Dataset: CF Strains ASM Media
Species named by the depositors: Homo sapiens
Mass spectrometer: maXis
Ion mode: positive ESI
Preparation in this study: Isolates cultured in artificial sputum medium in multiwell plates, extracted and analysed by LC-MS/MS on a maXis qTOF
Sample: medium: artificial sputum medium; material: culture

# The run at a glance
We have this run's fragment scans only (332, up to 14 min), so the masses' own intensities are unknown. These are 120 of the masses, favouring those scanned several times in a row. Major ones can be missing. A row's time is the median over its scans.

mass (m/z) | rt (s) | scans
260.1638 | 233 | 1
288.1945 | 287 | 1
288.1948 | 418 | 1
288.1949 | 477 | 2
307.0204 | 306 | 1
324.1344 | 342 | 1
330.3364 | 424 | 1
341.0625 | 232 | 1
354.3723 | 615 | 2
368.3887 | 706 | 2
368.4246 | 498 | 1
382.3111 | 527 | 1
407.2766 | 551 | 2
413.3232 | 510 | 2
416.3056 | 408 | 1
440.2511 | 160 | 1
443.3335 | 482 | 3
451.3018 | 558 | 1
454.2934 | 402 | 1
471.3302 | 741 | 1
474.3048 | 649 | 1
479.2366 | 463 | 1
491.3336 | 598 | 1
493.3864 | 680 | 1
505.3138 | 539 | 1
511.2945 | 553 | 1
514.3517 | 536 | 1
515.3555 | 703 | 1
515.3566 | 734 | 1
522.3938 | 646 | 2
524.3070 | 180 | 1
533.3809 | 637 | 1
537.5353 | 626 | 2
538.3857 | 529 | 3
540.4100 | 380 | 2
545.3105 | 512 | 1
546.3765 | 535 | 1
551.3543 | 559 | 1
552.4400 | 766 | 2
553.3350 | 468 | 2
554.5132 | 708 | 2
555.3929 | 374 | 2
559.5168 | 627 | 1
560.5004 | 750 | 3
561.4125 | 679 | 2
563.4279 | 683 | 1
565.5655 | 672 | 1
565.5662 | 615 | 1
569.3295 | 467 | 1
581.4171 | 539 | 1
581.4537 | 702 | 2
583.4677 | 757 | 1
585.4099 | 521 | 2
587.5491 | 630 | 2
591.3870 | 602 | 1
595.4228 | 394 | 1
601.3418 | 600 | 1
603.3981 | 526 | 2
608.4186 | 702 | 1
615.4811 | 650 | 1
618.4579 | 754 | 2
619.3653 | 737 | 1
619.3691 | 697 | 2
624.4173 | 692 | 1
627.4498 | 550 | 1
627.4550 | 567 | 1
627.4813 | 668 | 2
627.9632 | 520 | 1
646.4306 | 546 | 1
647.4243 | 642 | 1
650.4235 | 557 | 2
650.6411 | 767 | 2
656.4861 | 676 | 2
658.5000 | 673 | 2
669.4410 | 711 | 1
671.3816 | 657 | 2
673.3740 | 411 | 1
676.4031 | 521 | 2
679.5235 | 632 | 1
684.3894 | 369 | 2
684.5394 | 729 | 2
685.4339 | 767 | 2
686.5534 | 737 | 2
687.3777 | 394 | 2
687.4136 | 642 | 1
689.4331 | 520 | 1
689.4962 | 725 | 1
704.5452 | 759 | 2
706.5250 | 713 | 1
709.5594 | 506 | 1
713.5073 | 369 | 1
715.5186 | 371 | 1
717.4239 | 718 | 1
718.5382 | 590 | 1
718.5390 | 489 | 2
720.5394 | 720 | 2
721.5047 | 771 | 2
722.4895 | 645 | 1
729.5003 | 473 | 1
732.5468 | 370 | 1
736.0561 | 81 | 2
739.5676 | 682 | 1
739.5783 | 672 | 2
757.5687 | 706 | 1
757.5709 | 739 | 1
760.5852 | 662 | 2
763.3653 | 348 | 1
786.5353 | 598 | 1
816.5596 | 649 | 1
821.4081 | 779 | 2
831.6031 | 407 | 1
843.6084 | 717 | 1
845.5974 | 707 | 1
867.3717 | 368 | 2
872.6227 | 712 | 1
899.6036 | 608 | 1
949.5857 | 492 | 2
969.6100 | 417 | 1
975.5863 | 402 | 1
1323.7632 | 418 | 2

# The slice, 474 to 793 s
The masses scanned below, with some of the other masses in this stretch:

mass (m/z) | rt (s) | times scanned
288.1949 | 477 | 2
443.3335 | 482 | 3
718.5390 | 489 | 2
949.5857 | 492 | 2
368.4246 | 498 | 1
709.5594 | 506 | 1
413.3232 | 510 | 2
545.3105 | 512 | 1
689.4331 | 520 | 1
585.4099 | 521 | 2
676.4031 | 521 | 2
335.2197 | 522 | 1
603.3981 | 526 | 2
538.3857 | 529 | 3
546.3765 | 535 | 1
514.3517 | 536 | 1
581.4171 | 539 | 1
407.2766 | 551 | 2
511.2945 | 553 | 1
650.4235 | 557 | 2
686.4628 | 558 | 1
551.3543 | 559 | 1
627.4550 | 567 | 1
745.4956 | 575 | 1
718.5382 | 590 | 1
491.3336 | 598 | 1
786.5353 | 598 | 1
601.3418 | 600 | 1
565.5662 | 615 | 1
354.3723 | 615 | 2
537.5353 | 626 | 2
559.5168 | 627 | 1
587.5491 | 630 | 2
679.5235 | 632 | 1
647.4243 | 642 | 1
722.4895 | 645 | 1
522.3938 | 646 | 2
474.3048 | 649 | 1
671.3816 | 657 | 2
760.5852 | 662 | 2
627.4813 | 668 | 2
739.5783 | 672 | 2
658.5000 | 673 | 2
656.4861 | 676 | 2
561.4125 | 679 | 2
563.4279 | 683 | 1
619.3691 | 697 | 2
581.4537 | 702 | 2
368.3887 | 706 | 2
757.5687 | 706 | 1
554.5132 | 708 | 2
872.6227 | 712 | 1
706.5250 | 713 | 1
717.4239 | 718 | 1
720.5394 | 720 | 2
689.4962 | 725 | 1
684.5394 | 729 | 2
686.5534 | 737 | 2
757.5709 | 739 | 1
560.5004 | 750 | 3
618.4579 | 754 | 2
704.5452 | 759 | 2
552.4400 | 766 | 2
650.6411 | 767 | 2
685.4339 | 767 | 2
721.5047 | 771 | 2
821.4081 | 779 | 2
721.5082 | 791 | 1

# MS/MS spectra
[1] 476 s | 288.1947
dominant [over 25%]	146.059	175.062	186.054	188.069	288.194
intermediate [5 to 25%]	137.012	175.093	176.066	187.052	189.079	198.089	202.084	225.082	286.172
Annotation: Best ion formula, uncertain: C18H26NO2+. Much of the strong signal is not assigned to this ion.

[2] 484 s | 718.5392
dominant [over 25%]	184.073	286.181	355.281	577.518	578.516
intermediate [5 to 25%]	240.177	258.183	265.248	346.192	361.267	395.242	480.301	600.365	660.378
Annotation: Best ion formula, uncertain: C39H77NO8P+. Likely class: Glycerophospholipids.
Peak assignments: m/z 578.516 C36H68NO4+; m/z 577.518 C37H69O4+; m/z 286.181 C18H24NO2+; m/z 240.177 C17H22N+; m/z 184.073 C5H15NO4P+

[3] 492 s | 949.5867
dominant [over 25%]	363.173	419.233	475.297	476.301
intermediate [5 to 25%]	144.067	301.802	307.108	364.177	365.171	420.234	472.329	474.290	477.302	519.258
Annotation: Best ion formula, uncertain: C56H87O8P2+. Another ion of the same compound would help confirm this.

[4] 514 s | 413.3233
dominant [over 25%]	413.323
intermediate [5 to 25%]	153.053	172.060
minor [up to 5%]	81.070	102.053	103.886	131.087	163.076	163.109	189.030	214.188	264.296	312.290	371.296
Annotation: Low-mass fragments fit 81.070 C6H9+. Formula: undetermined. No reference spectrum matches.

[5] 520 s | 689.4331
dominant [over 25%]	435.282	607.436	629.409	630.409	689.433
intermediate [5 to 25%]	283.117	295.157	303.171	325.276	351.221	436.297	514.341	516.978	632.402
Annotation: Losses from the precursor: C2H4O2 to 629.409. Formula: undetermined. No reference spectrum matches.

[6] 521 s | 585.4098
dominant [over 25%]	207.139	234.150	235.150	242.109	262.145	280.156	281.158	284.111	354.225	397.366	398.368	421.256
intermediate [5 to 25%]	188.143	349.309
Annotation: Tentative formulas, best first: C35H57N2O3S+ 0.11. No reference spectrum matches.

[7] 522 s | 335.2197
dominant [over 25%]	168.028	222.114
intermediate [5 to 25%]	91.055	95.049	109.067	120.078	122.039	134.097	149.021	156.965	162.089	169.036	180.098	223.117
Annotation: Low-mass fragments fit 134.097 C9H12N+, 91.055 C7H7+. Formula: undetermined. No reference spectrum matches.

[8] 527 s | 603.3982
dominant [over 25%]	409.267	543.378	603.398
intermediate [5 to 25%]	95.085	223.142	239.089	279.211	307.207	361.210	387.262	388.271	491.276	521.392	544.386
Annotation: Losses from the precursor: C2H4O2 to 543.378. Low-mass fragments fit 95.085 C7H11+. Formula: undetermined. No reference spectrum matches.

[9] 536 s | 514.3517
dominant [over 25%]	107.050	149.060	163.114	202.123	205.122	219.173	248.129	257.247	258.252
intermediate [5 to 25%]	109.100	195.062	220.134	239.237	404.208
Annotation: Formula: undetermined. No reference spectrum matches.

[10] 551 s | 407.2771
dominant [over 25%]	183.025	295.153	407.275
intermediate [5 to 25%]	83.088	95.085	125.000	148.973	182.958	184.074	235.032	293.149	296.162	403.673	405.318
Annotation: Low-mass fragments fit 95.085 C7H11+. Formula: undetermined. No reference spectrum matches.

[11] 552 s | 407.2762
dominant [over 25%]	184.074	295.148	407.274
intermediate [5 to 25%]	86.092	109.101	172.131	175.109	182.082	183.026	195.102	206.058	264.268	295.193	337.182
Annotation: Tentative formulas, best first: C19H39N2O7+ 0.09. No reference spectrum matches.

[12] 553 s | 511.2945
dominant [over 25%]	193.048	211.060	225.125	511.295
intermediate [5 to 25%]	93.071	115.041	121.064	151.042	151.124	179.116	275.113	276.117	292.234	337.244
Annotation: Low-mass fragments fit 151.124 C9H15N2+, 93.071 C7H9+. Formula: undetermined. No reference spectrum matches.

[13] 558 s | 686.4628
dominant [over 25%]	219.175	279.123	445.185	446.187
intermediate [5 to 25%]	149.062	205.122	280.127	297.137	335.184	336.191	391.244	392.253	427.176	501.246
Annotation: C40H64NO8+; most likely C40H60O8 as [M+NH4]+. No structure assigned. Likely class: Benzene and substituted derivatives.
Possible structures for C40H60O8 [M+NH4]+ (probability): CC(COC=O)(COC(=O)CCc1cc(C(C)(C)C)c(O)c(C(C)(C)C)c1)COC(=O)CCc1cc(C(C)(C)C)c(O)c(C(C)(C)C)c1, p=8%; CC(C)(C)c1cc(CCC(=O)OCC2(COC(=O)CCc3cc(C(C)(C)C)c(O)c(C(C)(C)C)c3)COCOC2)cc(C(C)(C)C)c1O (in silico), p=4%; not listed, p=88%
Peak assignments: m/z 501.246 C28H37O8+; m/z 445.185 C24H29O8+; m/z 335.184 C19H27O5+; m/z 279.123 C15H19O5+; m/z 219.175 C15H23O+; m/z 205.122 C13H17O2+

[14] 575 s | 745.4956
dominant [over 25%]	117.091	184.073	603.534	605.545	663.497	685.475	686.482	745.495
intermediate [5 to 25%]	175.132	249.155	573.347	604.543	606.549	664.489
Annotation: Losses from the precursor: C2H4O2 to 685.475. Formula: undetermined. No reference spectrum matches.

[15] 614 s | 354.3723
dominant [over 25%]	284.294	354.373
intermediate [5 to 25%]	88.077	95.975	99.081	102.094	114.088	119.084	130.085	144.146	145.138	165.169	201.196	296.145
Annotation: Likely amylamine-C18:0, CCCCCCCCCCCCCCCCCC(=O)NCCCCC or a close isomer (C23H47NO, [M+H]+).
Possible structures for C23H47NO [M+H]+ (probability): amylamine-C18:0, CCCCCCCCCCCCCCCCCC(=O)NCCCCC, p=14%; N-(3-methylbutyl)octadecanamide, CCCCCCCCCCCCCCCCCC(=O)NCCC(C)C, p=9%; N-undecyldodecanamide, CCCCCCCCCCCNC(=O)CCCCCCCCCCC, p=5%; not listed, p=72%
Peak assignments: m/z 354.373 C23H48NO+ precursor; m/z 284.294 C18H38NO+ (C5H10 lost); m/z 99.081 C6H11O+; m/z 88.077 C4H10NO+

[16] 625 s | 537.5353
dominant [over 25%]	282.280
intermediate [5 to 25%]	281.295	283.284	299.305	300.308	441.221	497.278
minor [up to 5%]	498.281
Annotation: [M+H]+ of C34H68N2O2; a weak lead is N-[2-(hexadecanoylamino)ethyl]hexadecanamide, CCCCCCCCCCCCCCCC(=O)NCCNC(=O)CCCCCCCCCCCCCCC or something close to it. A better scan would help confirm this.
Peak assignments: m/z 299.305 C18H39N2O+; m/z 282.280 C18H36NO+; m/z 281.295 C18H37N2+

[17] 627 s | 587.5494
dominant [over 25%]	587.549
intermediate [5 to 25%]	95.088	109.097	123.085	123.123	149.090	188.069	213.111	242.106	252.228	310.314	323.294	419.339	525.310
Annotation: Composition C36H72N2NaO2+; not identified further. Another ion of the same compound would help confirm this.

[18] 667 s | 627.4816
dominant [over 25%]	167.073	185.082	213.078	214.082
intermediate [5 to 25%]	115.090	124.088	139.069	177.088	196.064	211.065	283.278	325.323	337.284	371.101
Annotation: Best ion formula, uncertain: C36H67O8+. Another ion of the same compound would help confirm this. Much of the strong signal is not assigned to this ion.

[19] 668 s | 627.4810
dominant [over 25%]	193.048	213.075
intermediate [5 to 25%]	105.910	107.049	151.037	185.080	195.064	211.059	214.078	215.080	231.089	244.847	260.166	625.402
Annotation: Best ion formula, uncertain: C36H67O8+. Another ion of the same compound would help confirm this.
Peak assignments: m/z 213.075 C10H13O5+; m/z 211.059 C10H11O5+; m/z 195.064 C10H11O4+; m/z 193.048 C10H9O4+; m/z 185.080 C9H13O4+; m/z 107.049 C7H7O+

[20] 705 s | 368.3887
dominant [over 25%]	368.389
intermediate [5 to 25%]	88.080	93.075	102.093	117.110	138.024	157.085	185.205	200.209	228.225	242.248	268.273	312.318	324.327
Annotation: Best ion formula, uncertain: C24H50NO+.

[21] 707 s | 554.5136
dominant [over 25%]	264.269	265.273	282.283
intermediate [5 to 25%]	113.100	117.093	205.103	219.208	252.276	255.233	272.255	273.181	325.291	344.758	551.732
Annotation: Probably Cer 34:1;O3, C34H67NO4, as [M+H]+.

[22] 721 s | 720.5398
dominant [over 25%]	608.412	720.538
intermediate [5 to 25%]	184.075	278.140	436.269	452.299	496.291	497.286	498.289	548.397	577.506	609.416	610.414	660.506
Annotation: Tentative formulas, best first: C42H74NO8+ 0.32. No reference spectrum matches.

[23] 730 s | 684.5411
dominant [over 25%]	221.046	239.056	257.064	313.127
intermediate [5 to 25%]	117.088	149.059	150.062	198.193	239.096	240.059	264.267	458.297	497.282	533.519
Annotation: Best ion formula, uncertain: C39H74NO8+.
Peak assignments: m/z 313.127 C15H21O7+; m/z 264.267 C18H34N+; m/z 257.064 C11H13O7+; m/z 239.056 C11H11O6+; m/z 221.046 C11H9O5+; m/z 149.059 C9H9O2+

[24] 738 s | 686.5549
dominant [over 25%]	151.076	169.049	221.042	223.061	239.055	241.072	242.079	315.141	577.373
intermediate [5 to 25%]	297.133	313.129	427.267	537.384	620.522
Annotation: Best ion formula, uncertain: C39H76NO8+.
Peak assignments: m/z 620.522 C38H70NO5+; m/z 313.129 C15H21O7+; m/z 297.133 C15H21O6+; m/z 241.072 C11H13O6+; m/z 239.055 C11H11O6+; m/z 223.061 C11H11O5+; m/z 169.049 C8H9O4+; m/z 151.076 C9H11O2+

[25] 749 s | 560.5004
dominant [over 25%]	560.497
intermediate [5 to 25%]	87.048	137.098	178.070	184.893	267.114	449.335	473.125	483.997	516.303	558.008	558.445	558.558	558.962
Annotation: Composition C34H67NNaO3+; not identified further. Another ion of the same compound would help confirm this.

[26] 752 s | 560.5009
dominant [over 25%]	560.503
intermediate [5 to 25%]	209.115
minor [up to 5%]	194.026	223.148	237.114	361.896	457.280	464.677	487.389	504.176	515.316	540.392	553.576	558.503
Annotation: Composition C34H67NNaO3+; not identified further. Another ion of the same compound would help confirm this.

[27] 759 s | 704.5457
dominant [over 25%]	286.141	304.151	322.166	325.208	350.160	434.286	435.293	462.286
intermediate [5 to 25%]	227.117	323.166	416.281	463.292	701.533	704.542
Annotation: Best ion formula, uncertain: C42H74NO7+. A better scan would help confirm this.
Peak assignments: m/z 704.542 C42H74NO7+ precursor; m/z 462.286 C26H40NO6+; m/z 416.281 C25H38NO4+; m/z 350.160 C18H24NO6+; m/z 322.166 C17H24NO5+

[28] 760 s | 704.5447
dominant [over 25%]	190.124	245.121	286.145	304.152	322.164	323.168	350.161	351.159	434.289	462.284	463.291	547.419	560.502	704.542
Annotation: Best ion formula, uncertain: C42H74NO7+. A better scan would help confirm this.
Peak assignments: m/z 704.542 C42H74NO7+ precursor; m/z 560.502 C36H66NO3+; m/z 462.284 C26H40NO6+; m/z 434.289 C25H40NO5+; m/z 351.159 C22H23O4+; m/z 350.161 C18H24NO6+; m/z 322.164 C17H24NO5+; m/z 304.152 C17H22NO4+; m/z 286.145 C17H20NO3+; m/z 190.124 C12H16NO+

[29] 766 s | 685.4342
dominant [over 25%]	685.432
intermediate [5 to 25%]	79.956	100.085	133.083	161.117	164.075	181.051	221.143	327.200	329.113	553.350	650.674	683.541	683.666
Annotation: Composition C42H63NaO4P+; not identified further. Another ion of the same compound would help confirm this.

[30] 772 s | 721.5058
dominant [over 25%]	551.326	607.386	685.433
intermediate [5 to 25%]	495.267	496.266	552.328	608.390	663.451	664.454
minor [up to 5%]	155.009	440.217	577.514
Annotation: Best ion formula, uncertain: C44H70N2O4P+. Another ion of the same compound would help confirm this. Much of the strong signal is not assigned to this ion.

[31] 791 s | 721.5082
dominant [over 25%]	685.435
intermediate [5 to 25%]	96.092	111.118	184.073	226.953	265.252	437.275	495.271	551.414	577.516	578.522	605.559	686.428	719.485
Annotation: Best ion formula, uncertain: C38H74O10P+. A better scan would help confirm this. Much of the strong signal is not assigned to this ion.

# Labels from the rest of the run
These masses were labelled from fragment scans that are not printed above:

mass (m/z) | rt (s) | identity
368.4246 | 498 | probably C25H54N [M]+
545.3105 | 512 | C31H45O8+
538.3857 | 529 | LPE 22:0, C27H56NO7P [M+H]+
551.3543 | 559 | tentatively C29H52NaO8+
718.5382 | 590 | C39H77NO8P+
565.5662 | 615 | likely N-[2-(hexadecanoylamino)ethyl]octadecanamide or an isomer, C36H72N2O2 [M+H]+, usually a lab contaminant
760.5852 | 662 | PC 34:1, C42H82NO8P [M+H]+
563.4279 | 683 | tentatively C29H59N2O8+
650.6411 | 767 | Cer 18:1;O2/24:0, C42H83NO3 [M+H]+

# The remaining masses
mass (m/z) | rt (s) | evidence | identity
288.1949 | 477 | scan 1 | tentatively C18H26NO2+ (the spectrum may be mixed)
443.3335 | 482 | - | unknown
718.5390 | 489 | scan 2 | tentatively C39H77NO8P+
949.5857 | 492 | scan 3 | tentatively C56H87O8P2+
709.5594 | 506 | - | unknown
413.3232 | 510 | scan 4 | unknown
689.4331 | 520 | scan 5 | unknown
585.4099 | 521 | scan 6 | unknown
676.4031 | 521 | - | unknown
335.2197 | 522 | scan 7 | unknown
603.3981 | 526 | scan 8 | unknown
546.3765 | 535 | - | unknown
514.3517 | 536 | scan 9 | unknown
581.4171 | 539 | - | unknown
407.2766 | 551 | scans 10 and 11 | unknown
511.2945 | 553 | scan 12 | unknown
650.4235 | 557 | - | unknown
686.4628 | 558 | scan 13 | probably C40H60O8 [M+NH4]+
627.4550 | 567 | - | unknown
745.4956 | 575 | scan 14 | unknown
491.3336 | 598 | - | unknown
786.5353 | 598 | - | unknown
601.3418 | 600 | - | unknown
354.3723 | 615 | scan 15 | likely amylamine-C18:0 or an isomer, C23H47NO [M+H]+
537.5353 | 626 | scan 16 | tentatively N-[2-(hexadecanoylamino)ethyl]hexadecanamide or an isomer, C34H68N2O2 [M+H]+, usually a lab contaminant
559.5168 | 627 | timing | probably [M+Na]+ of the molecule that gives 537.5353 (tentatively N-[2-(hexadecanoylamino)ethyl]hexadecanamide or an isomer), usually a lab contaminant
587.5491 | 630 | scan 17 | probably C36H72N2NaO2+
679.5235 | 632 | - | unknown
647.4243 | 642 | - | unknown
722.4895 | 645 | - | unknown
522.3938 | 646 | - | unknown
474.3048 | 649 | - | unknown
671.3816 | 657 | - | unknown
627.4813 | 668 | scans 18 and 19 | tentatively C36H67O8+ (the spectrum may be mixed)
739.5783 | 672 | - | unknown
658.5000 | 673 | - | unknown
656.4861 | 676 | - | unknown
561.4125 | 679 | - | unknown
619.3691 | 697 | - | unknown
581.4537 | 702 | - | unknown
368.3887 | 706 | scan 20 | tentatively C24H50NO+
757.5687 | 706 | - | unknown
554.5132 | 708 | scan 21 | likely Cer 34:1;O3, C34H67NO4 [M+H]+
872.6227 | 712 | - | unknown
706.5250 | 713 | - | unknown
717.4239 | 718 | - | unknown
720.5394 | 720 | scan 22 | unknown
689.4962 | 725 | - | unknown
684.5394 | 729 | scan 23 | tentatively C39H74NO8+
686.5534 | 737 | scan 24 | tentatively C39H76NO8+
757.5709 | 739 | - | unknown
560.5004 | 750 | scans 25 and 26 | probably C34H67NNaO3+
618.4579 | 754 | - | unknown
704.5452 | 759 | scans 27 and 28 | tentatively C42H74NO7+
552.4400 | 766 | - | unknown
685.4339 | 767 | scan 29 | probably C42H63NaO4P+
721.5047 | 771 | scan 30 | tentatively C44H70N2O4P+ (the spectrum may be mixed)
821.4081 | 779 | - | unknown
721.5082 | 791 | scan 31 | tentatively C38H74O10P+ (the spectrum may be mixed)

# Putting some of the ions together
- At 626 s, 2 masses probably come from one molecule, tentatively N-[2-(hexadecanoylamino)ethyl]hexadecanamide or an isomer (C34H68N2O2), usually a lab contaminant: 537.5353 [M+H]+ and 559.5168 [M+Na]+.